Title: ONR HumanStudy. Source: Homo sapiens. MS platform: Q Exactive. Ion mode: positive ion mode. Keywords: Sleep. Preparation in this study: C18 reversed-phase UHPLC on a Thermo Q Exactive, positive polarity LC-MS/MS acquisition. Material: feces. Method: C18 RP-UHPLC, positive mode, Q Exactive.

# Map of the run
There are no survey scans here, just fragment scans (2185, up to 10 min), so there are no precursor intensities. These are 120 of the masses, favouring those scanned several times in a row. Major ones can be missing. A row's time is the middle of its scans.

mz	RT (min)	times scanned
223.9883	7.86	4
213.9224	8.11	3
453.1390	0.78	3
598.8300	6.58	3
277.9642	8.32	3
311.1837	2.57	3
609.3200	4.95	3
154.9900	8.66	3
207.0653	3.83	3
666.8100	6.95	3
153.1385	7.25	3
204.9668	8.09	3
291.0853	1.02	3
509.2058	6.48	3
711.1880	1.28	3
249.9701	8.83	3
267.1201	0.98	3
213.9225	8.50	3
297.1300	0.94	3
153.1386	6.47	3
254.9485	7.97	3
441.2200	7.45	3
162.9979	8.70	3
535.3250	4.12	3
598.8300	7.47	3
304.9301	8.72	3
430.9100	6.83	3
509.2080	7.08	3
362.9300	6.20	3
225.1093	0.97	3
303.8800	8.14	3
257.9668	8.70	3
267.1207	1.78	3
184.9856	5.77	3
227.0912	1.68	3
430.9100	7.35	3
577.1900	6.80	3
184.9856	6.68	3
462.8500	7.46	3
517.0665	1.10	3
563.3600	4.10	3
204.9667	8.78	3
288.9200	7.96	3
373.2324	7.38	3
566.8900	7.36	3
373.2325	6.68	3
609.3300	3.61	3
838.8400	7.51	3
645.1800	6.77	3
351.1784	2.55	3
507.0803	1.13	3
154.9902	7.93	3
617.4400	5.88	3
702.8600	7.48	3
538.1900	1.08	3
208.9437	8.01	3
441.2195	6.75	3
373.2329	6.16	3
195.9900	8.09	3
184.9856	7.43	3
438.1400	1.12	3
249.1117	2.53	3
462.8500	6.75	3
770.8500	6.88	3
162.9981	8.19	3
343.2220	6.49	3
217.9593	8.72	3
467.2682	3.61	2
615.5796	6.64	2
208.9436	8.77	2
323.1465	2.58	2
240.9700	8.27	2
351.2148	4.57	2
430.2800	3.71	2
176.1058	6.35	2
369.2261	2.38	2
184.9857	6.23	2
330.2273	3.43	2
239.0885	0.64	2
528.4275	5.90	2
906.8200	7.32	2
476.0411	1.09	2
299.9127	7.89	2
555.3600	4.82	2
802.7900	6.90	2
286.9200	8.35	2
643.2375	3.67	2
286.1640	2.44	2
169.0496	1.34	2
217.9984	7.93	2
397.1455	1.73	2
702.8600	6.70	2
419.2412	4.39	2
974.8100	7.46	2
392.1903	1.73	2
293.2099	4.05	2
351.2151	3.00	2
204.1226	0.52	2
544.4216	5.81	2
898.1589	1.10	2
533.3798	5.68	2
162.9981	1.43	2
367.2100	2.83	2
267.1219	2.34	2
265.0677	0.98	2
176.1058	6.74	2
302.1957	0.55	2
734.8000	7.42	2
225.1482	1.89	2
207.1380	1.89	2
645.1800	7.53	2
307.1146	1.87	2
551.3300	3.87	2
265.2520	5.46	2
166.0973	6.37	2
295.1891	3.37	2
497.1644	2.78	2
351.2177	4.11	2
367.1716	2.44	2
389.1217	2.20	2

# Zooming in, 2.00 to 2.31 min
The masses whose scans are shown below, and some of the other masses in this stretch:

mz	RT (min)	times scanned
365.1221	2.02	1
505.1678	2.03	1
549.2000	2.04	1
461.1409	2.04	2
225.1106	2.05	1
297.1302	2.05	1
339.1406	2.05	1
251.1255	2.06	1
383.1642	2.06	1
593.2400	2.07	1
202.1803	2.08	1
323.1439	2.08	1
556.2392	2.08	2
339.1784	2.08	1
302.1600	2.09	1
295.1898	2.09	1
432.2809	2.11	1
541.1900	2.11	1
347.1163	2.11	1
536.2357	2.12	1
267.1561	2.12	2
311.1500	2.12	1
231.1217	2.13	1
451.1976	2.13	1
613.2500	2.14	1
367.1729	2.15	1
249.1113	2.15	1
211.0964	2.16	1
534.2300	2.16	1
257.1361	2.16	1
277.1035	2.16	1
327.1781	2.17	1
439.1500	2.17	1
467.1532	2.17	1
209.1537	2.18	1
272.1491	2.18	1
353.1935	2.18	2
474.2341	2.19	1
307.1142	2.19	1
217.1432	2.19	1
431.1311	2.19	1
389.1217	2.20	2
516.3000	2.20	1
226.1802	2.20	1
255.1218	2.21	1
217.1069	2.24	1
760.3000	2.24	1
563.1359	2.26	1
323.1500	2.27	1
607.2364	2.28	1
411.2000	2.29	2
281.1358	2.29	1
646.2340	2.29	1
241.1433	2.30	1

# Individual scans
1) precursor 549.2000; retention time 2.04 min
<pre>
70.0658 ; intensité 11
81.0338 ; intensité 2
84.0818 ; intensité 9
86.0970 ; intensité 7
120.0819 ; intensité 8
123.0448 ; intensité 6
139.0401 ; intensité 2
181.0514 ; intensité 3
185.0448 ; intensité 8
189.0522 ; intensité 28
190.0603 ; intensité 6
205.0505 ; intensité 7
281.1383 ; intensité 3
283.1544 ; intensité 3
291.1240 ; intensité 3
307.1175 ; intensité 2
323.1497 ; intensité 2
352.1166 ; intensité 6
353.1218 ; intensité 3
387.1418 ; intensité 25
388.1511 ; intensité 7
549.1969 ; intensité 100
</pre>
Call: Small ions: 120.0819 C8H10N+, 86.0970 C5H12N+, 84.0818 C5H10N+, 70.0658 C4H8N+. Commonly read as 120.0819 (phenylalanine immonium), 86.0970 (leucine or isoleucine immonium), 84.0818 (lysine or pipecolate immonium), though other structures fit.

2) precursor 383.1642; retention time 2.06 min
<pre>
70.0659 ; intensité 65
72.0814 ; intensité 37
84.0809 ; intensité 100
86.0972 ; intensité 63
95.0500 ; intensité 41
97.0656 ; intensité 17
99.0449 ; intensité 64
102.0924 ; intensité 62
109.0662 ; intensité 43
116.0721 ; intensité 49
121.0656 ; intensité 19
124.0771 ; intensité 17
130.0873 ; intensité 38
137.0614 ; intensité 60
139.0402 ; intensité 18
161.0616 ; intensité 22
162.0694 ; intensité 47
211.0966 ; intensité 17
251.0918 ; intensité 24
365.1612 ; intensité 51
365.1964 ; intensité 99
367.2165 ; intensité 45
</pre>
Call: Small ions: 130.0873 C6H12NO2+, 124.0771 C7H10NO+, 109.0662 C7H9O+, 102.0924 C5H12NO+, 99.0449 C5H7O2+, 95.0500 C6H7O+, 86.0972 C5H12N+, 84.0809 C5H10N+, 72.0814 C4H10N+, 70.0659 C4H8N+. Commonly read as 86.0972 (leucine or isoleucine immonium), 84.0809 (lysine or pipecolate immonium), 70.0659 (proline immonium), though other structures fit.

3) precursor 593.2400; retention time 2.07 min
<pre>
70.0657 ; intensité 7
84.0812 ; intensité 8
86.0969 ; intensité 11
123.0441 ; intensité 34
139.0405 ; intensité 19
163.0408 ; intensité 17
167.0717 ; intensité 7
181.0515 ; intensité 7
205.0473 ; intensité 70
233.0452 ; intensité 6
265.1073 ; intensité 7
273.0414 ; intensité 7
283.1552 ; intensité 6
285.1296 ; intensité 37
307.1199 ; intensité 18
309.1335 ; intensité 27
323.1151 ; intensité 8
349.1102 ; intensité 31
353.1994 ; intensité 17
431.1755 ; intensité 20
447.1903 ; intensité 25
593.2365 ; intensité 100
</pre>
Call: Small ions: 86.0969 C5H12N+, 84.0812 C5H10N+, 70.0657 C4H8N+. Commonly read as 86.0969 (leucine or isoleucine immonium), though other structures fit.

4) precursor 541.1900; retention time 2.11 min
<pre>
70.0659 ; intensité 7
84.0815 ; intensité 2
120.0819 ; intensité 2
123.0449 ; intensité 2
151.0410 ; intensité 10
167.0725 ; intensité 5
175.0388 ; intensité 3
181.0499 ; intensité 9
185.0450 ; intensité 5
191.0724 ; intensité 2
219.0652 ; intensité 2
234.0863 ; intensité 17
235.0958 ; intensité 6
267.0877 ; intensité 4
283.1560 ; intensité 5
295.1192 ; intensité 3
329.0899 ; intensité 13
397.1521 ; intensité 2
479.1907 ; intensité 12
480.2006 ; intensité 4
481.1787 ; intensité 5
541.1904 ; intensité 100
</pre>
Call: Small ions: 123.0449 C7H7O2+, 120.0819 C8H10N+, 84.0815 C5H10N+, 70.0659 C4H8N+. Commonly read as 70.0659 (proline immonium), though other structures fit.

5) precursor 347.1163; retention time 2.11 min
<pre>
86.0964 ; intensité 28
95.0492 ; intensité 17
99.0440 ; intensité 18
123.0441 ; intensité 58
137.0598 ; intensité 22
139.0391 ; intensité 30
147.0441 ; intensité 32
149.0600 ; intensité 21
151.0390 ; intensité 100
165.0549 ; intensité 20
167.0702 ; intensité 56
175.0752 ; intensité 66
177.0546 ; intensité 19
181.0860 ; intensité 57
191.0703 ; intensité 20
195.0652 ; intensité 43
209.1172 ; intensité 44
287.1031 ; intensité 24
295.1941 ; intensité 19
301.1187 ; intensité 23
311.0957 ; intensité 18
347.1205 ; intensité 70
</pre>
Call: Losses from the precursor: 2 H2O to 311.0957. Small ions: 86.0964 C5H12N+. Commonly read as 86.0964 (leucine or isoleucine immonium), though other structures fit.

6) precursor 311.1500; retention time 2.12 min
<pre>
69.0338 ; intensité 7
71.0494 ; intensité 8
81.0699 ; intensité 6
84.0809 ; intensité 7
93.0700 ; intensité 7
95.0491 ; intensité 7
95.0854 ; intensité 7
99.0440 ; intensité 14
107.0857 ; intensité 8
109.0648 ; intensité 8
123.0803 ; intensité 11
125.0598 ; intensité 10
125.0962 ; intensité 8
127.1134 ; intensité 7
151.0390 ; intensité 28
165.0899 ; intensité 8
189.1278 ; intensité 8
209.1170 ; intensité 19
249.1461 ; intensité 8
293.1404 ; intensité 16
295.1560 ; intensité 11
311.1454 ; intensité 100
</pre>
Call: Losses from the precursor: H2O to 293.1404. Ranked ion formulas (unconfirmed): C17H19N4O2+ 0.53. If right, neutral C17H18N4O2, [M+H]+. Assuming C17H19N4O2+: fragment formulas: 293.1404 C17H17N4O+, 189.1278 C13H17O+, 125.0598 C7H9O2+, 109.0648 C7H9O+, 107.0857 C8H11+, 99.0440 C5H7O2+, 95.0854 C7H11+, 95.0491 C6H7O+, 93.0700 C7H9+, 84.0809 C5H10N+, 81.0699 C6H9+, 71.0494 C4H7O+, 69.0338 C4H5O+.

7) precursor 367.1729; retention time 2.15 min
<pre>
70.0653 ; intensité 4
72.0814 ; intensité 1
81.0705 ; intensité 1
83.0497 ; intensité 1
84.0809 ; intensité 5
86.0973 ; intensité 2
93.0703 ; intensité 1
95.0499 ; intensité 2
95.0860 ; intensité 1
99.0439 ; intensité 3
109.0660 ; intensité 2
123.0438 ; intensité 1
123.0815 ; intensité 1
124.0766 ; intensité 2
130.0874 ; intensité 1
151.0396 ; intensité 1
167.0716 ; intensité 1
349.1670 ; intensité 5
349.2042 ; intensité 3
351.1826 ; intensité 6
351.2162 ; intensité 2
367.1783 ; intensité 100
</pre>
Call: Small ions: 130.0874 C6H12NO2+, 124.0766 C7H10NO+, 109.0660 C7H9O+, 95.0860 C7H11+, 95.0499 C6H7O+, 93.0703 C7H9+, 86.0973 C5H12N+, 84.0809 C5H10N+, 81.0705 C6H9+, 72.0814 C4H10N+, 70.0653 C4H8N+. Commonly read as 86.0973 (leucine or isoleucine immonium), 84.0809 (lysine or pipecolate immonium), 70.0653 (proline immonium), though other structures fit.

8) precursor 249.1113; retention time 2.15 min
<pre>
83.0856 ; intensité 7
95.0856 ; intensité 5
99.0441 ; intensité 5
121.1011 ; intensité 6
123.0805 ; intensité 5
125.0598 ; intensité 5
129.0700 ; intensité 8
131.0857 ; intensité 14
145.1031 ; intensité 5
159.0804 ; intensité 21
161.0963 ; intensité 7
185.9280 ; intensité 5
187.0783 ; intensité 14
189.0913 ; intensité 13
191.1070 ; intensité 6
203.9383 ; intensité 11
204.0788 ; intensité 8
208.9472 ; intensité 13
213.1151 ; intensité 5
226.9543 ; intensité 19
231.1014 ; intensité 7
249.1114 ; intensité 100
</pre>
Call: Losses from the precursor: H2O to 231.1014, C2H4O2 to 189.0913. Small ions: 131.0857 C10H11+, 129.0700 C10H9+, 121.1011 C9H13+, 95.0856 C7H11+, 83.0856 C6H11+.

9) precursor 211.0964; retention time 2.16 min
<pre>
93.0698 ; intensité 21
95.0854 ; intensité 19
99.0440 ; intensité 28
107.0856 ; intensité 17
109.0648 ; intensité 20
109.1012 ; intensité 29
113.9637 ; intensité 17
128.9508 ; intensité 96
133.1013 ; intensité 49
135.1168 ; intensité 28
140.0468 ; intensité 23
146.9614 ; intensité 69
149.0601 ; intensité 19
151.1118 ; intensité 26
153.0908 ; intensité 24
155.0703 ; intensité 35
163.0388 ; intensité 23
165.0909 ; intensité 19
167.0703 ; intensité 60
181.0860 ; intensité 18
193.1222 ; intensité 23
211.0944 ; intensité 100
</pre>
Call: Ion C11H15O4+, likely [M+H]+ of C11H14O4; structure open. Estimated probability 0.84.
Peak formulas, by exact mass: 93.0698 C7H9+; 95.0854 C7H11+; 99.0440 C5H7O2+; 107.0856 C8H11+; 109.0648 C7H9O+; 109.1012 C8H13+; 133.1013 C10H13+ (loss of CH2O4); 149.0601 C9H9O2+ (loss of C2H6O2); 153.0908 C9H13O2+ (loss of C2H2O2); 155.0703 C8H11O3+ (loss of C3H4O); 163.0388 C9H7O3+; 165.0909 C10H13O2+ (loss of CH2O2); 167.0703 C9H11O3+ (loss of C2H4O); 181.0860 C10H13O3+ (loss of CH2O); 211.0944 C11H15O4+ precursor

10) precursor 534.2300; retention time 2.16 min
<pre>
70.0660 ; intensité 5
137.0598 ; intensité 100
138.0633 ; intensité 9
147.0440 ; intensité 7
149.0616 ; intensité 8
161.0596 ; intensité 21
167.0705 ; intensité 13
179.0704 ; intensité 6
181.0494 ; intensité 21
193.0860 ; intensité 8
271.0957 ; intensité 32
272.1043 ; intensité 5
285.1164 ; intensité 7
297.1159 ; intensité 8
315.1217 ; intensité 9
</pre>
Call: Ion C27H36NO10+, likely [M+NH4]+ of C27H32O10; structure open. Estimated probability 0.78.
Peak formulas, by exact mass: 137.0598 C8H9O2+; 147.0440 C9H7O2+; 161.0596 C10H9O2+; 167.0705 C9H11O3+; 179.0704 C10H11O3+; 181.0494 C9H9O4+; 193.0860 C11H13O3+; 271.0957 C16H15O4+; 285.1164 C10H21O9+; 297.1159 C11H21O9+; 315.1217 C18H19O5+
Ranked candidates for C27H32O10 [M+NH4]+: COc1cc(C(O)C(CO)Oc2ccc(C(O)C(CO)c3ccc(O)c(OC)c3)cc2OC)ccc1O 0.18; none of these 0.82

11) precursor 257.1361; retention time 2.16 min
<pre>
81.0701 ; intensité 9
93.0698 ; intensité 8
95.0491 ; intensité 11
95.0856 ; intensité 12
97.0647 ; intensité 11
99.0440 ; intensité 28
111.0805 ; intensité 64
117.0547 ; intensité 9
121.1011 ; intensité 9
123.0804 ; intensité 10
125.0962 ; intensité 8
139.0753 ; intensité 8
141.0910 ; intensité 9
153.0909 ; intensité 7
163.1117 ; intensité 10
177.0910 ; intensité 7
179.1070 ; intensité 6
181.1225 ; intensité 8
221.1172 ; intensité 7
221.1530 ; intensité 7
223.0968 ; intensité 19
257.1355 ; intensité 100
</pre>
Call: Ion C11H22NaO5+, likely [M+Na]+ of C11H22O5; structure open. Another ion of the same compound would help confirm this. Estimated probability 0.85.
Peak formulas, by exact mass: 81.0701 C6H9+; 93.0698 C7H9+; 95.0491 C6H7O+; 95.0856 C7H11+; 97.0647 C6H9O+; 99.0440 C5H7O2+; 111.0805 C7H11O+; 117.0547 C5H9O3+; 121.1011 C9H13+; 139.0753 C8H11O2+; 141.0910 C8H13O2+; 153.0909 C9H13O2+; 163.1117 C11H15O+; 179.1070 C11H15O2+; 181.1225 C11H17O2+; 257.1355 C11H22NaO5+ precursor

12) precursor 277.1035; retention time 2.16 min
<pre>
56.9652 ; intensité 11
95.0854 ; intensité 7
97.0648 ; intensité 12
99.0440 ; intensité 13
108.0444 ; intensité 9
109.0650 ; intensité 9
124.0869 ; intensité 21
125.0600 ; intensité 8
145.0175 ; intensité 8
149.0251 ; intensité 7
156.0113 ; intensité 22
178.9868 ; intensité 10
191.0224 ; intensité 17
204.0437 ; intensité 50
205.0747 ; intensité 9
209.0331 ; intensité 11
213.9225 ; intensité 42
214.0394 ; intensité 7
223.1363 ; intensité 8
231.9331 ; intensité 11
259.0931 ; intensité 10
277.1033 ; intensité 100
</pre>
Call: Losses from the precursor: H2O to 259.0931. Small ions: 95.0854 C7H11+.

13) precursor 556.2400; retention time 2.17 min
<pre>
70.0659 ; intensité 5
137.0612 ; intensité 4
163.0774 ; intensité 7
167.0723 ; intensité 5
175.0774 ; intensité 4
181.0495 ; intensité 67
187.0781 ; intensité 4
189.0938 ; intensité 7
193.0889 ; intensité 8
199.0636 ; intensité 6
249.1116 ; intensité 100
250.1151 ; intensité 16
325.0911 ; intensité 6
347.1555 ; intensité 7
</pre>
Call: Ion C26H38NO12+, likely [M+NH4]+ of C26H34O12; structure open. Estimated probability 0.98.
Peak formulas, by exact mass: 181.0495 C9H9O4+; 249.1116 C14H17O4+; 325.0911 C15H17O8+; 347.1555 C12H27O11+

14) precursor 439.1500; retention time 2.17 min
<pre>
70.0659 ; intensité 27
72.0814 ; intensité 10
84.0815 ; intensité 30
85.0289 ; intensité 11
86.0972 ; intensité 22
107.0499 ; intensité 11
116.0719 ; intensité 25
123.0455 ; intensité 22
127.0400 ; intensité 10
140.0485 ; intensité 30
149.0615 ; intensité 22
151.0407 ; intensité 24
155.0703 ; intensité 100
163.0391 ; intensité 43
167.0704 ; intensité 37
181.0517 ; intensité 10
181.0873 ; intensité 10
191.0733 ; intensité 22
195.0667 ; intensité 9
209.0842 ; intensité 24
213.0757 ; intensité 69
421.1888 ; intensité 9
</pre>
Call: Small ions: 116.0719 C5H10NO2+, 86.0972 C5H12N+, 85.0289 C4H5O2+, 84.0815 C5H10N+, 72.0814 C4H10N+, 70.0659 C4H8N+. Commonly read as 86.0972 (leucine or isoleucine immonium), 84.0815 (lysine or pipecolate immonium), 70.0659 (proline immonium), though other structures fit. Ranked ion formulas (unconfirmed): C23H23N2O7+ 0.16.

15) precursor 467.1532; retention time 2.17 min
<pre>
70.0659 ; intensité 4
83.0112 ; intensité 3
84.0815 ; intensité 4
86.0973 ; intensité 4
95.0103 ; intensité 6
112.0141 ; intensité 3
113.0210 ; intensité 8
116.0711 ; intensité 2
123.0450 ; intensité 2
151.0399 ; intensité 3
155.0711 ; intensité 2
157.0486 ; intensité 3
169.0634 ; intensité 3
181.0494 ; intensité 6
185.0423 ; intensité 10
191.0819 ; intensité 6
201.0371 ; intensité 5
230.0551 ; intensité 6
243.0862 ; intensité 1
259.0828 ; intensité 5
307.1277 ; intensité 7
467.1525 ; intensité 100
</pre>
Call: Small ions: 123.0450 C7H7O2+, 116.0711 C5H10NO2+, 86.0973 C5H12N+, 84.0815 C5H10N+, 70.0659 C4H8N+. Commonly read as 86.0973 (leucine or isoleucine immonium), 84.0815 (lysine or pipecolate immonium), 70.0659 (proline immonium), though other structures fit.

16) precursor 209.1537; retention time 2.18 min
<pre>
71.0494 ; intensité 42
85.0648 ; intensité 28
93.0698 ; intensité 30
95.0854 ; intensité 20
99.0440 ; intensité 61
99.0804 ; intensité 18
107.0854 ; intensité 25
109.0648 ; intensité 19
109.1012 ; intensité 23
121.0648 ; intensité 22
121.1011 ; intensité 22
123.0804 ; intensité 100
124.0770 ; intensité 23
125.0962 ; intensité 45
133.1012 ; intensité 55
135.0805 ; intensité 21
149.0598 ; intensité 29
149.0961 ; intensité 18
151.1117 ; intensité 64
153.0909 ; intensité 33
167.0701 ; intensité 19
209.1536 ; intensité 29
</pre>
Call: Ion C13H21O2+, likely [M+H]+ of C13H20O2; structure open. Estimated probability 0.78.
Peak formulas, by exact mass: 71.0494 C4H7O+; 85.0648 C5H9O+; 93.0698 C7H9+; 95.0854 C7H11+; 99.0440 C5H7O2+; 99.0804 C6H11O+; 107.0854 C8H11+; 109.0648 C7H9O+; 109.1012 C8H13+; 121.0648 C8H9O+ (loss of C5H12O); 121.1011 C9H13+ (loss of C4H8O2); 133.1012 C10H13+ (loss of C3H8O2); 135.0805 C9H11O+ (loss of C4H10O); 149.0961 C10H13O+ (loss of C3H8O); 151.1117 C10H15O+ (loss of C3H6O); 153.0909 C9H13O2+ (loss of C4H8); 209.1536 C13H21O2+ precursor
Ranked candidates for C13H20O2 [M+H]+: CC(=O)C=CC12OC1(C)CCCC2(C)C 0.22; 3,5,5-trimethyl-4-(3-oxobutyl)cyclohex-2-en-1-one, CC(=O)CCC1C(C)=CC(=O)CC1(C)C 0.09; none of these 0.69

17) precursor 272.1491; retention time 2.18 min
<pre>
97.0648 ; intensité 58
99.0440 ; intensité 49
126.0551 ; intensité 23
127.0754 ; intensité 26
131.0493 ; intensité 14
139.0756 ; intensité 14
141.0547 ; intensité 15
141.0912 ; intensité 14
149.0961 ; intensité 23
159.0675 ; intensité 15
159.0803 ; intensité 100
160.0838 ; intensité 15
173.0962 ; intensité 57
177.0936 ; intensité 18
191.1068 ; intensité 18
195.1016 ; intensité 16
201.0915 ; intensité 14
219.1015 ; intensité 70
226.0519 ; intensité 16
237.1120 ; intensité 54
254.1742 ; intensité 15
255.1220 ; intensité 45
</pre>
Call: Best ion formula, uncertain: C13H22NO5+. Estimated probability 0.78.
Peak formulas, by exact mass: 97.0648 C6H9O+; 99.0440 C5H7O2+; 127.0754 C7H11O2+; 131.0493 C9H7O+; 139.0756 C8H11O2+; 141.0547 C7H9O3+; 141.0912 C8H13O2+; 149.0961 C10H13O+; 159.0803 C11H11O+; 173.0962 C12H13O+; 191.1068 C12H15O2+; 195.1016 C11H15O3+ (loss of C2H7NO2); 201.0915 C13H13O2+; 219.1015 C13H15O3+ (loss of 2 H2O + NH3); 237.1120 C13H17O4+ (loss of H2O + NH3); 255.1220 C13H19O5+ (loss of NH3)

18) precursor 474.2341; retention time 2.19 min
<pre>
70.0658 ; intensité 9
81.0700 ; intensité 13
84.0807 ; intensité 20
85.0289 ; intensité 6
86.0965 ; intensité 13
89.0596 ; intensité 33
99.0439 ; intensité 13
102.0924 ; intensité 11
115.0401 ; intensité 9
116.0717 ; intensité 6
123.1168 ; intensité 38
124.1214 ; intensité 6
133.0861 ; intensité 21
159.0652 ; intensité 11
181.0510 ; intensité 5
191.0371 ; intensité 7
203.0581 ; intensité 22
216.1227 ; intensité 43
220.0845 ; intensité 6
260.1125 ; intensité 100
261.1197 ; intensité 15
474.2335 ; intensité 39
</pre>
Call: Best ion formula, uncertain: C22H36NO10+. Estimated probability 0.70.
Peak formulas, by exact mass: 70.0658 C4H8N+; 81.0700 C6H9+; 84.0807 C5H10N+; 85.0289 C4H5O2+; 86.0965 C5H12N+; 89.0596 C4H9O2+; 99.0439 C5H7O2+; 102.0924 C5H12NO+; 115.0401 C5H7O3+; 116.0717 C5H10NO2+; 123.1168 C9H15+; 133.0861 C6H13O3+; 159.0652 C7H11O4+; 181.0510 C9H9O4+; 216.1227 C10H18NO4+; 260.1125 C11H18NO6+; 474.2335 C22H36NO10+ precursor

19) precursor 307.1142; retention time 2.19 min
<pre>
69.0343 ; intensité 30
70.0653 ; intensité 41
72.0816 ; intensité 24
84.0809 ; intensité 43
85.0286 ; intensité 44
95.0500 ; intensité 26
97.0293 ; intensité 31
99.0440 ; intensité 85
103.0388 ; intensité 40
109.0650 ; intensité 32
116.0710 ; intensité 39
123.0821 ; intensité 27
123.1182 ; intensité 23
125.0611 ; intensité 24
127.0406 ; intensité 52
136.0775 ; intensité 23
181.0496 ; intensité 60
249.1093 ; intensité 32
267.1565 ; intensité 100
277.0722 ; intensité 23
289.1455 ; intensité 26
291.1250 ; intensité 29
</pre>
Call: Small ions: 125.0611 C7H9O2+, 123.1182 C9H15+, 116.0710 C5H10NO2+, 103.0388 C4H7O3+, 97.0293 C5H5O2+, 95.0500 C6H7O+, 85.0286 C4H5O2+, 84.0809 C5H10N+, 72.0816 C4H10N+, 70.0653 C4H8N+, 69.0343 C4H5O+. Commonly read as 84.0809 (lysine or pipecolate immonium), 70.0653 (proline immonium), though other structures fit.

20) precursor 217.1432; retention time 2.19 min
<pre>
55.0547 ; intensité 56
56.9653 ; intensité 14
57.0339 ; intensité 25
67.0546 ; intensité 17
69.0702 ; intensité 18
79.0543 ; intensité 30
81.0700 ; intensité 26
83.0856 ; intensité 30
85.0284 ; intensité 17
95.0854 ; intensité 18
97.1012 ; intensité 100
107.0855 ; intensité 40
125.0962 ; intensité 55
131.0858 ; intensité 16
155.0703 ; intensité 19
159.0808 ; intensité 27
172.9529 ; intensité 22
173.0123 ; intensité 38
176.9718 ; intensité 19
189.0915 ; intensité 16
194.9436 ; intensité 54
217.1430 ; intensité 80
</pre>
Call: Tentatively the lipid MG 8:0;O (C11H22O5, [M+H-H2O]+). Estimated probability 0.73.
Peak formulas, by exact mass: 55.0547 C4H7+; 57.0339 C3H5O+; 67.0546 C5H7+; 69.0702 C5H9+; 79.0543 C6H7+; 81.0700 C6H9+; 83.0856 C6H11+; 85.0284 C4H5O2+; 95.0854 C7H11+; 97.1012 C7H13+; 107.0855 C8H11+; 131.0858 C10H11+; 155.0703 C8H11O3+; 217.1430 C11H21O4+ precursor

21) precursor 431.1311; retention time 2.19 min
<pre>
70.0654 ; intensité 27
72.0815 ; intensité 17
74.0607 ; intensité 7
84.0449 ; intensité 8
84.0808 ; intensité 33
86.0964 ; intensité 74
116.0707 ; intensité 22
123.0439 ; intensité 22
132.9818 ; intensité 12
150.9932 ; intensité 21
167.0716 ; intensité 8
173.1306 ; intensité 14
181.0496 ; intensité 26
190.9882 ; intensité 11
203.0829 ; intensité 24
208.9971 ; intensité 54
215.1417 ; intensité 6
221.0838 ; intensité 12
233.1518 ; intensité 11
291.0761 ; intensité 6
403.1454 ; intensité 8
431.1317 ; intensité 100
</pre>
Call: Small ions: 116.0707 C5H10NO2+, 86.0964 C5H12N+, 84.0808 C5H10N+, 84.0449 C4H6NO+, 74.0607 C3H8NO+, 72.0815 C4H10N+, 70.0654 C4H8N+. Commonly read as 86.0964 (leucine or isoleucine immonium), 84.0808 (lysine or pipecolate immonium), 70.0654 (proline immonium), though other structures fit.

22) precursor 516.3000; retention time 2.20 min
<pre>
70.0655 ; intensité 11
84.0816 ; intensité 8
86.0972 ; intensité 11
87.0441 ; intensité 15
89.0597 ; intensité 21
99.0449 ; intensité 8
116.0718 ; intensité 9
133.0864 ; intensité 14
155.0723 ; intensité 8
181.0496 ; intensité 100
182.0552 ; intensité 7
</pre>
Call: Small ions: 116.0718 C5H10NO2+, 99.0449 C5H7O2+, 89.0597 C4H9O2+, 87.0441 C4H7O2+, 86.0972 C5H12N+, 84.0816 C5H10N+, 70.0655 C4H8N+. Commonly read as 89.0597 (polyethylene glycol unit), though other structures fit.

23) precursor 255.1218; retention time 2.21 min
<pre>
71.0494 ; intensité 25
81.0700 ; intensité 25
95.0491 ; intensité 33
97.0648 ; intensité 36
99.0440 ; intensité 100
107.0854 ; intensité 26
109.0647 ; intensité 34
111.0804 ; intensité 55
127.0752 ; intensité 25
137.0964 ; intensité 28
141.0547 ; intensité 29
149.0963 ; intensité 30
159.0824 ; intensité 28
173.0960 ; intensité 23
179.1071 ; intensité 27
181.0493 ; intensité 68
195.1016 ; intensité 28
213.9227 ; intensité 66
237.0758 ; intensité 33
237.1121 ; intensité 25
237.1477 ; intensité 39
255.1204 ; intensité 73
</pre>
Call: Losses from the precursor: H2O to 237.1121, C2H4O2 to 195.1016, C6H10O4 to 109.0647. Small ions: 107.0854 C8H11+, 81.0700 C6H9+.

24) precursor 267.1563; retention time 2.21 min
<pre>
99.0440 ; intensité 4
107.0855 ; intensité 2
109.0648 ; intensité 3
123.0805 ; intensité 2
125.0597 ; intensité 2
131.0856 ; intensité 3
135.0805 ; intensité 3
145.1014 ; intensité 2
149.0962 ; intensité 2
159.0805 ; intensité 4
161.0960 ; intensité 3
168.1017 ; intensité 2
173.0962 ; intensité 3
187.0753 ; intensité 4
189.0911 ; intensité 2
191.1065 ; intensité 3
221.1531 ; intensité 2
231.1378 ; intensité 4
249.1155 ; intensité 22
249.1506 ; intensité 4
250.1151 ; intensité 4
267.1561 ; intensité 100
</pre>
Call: Best ion formula, uncertain: C13H24NaO4+. Another ion of the same compound would help confirm this.

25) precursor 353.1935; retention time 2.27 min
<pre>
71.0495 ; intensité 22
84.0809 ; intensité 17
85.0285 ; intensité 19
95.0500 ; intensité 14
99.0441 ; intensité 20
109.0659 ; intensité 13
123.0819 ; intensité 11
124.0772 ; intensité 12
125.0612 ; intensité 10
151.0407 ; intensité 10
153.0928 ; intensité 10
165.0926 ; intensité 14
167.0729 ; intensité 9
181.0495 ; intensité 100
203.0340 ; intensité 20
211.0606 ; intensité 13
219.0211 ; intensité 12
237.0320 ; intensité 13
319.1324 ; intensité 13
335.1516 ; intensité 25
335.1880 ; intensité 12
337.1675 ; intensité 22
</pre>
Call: Small ions: 109.0659 C7H9O+, 95.0500 C6H7O+, 85.0285 C4H5O2+, 84.0809 C5H10N+. Commonly read as 84.0809 (lysine or pipecolate immonium), though other structures fit.

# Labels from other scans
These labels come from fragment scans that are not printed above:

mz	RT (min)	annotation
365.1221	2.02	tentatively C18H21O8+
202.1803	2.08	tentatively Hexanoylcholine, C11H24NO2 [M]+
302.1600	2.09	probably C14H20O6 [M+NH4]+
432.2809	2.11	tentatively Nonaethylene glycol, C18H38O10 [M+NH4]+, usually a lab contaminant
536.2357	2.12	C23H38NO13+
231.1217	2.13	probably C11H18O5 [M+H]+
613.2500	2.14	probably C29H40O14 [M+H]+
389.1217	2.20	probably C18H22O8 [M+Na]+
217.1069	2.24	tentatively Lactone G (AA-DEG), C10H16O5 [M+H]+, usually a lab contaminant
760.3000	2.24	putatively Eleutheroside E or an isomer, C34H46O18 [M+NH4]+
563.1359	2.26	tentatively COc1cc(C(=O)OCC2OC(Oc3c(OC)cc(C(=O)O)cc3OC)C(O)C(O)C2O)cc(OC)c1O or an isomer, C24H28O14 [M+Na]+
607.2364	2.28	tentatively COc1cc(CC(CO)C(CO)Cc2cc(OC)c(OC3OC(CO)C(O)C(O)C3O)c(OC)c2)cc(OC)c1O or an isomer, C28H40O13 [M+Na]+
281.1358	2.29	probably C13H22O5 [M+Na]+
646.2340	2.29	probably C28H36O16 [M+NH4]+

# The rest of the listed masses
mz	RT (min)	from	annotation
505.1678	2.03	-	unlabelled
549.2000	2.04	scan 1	unlabelled
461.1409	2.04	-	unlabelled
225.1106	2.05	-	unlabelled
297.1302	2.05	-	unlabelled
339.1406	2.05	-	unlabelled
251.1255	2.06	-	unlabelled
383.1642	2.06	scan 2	unlabelled
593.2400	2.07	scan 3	unlabelled
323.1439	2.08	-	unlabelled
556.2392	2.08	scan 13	probably C26H34O12 [M+NH4]+
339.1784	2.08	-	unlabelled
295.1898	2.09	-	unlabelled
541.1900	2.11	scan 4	unlabelled
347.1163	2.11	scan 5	unlabelled
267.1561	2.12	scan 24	tentatively C13H24NaO4+
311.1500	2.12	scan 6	unlabelled
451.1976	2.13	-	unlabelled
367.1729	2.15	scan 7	unlabelled
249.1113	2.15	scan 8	unlabelled
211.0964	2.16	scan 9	probably C11H14O4 [M+H]+
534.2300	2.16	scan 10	probably C27H32O10 [M+NH4]+
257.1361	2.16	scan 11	probably C11H22O5 [M+Na]+
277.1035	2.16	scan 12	unlabelled
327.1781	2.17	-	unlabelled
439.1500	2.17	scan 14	unlabelled
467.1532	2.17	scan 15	unlabelled
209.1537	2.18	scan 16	probably C13H20O2 [M+H]+
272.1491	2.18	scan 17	tentatively C13H22NO5+
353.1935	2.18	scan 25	unlabelled
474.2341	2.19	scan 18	tentatively C22H36NO10+
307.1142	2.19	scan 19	unlabelled
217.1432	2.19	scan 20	tentatively MG 8:0;O, C11H22O5 [M+H-H2O]+
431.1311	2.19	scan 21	unlabelled
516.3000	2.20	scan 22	unlabelled
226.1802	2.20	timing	probably [M+NH4]+ of the molecule that gives 209.1537 (C13H20O2)
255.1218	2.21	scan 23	unlabelled
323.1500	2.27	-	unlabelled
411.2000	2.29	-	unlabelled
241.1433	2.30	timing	probably [M+H-H2O]+ of the molecule that gives 281.1358 (C13H22O5)

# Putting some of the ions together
- At 2.18 min, 2 masses probably come from one molecule, C13H20O2: 209.1537 [M+H]+ and 226.1802 [M+NH4]+.
- At 2.29 min, 2 masses probably come from one molecule, C13H22O5: 281.1358 [M+Na]+ and 241.1433 [M+H-H2O]+.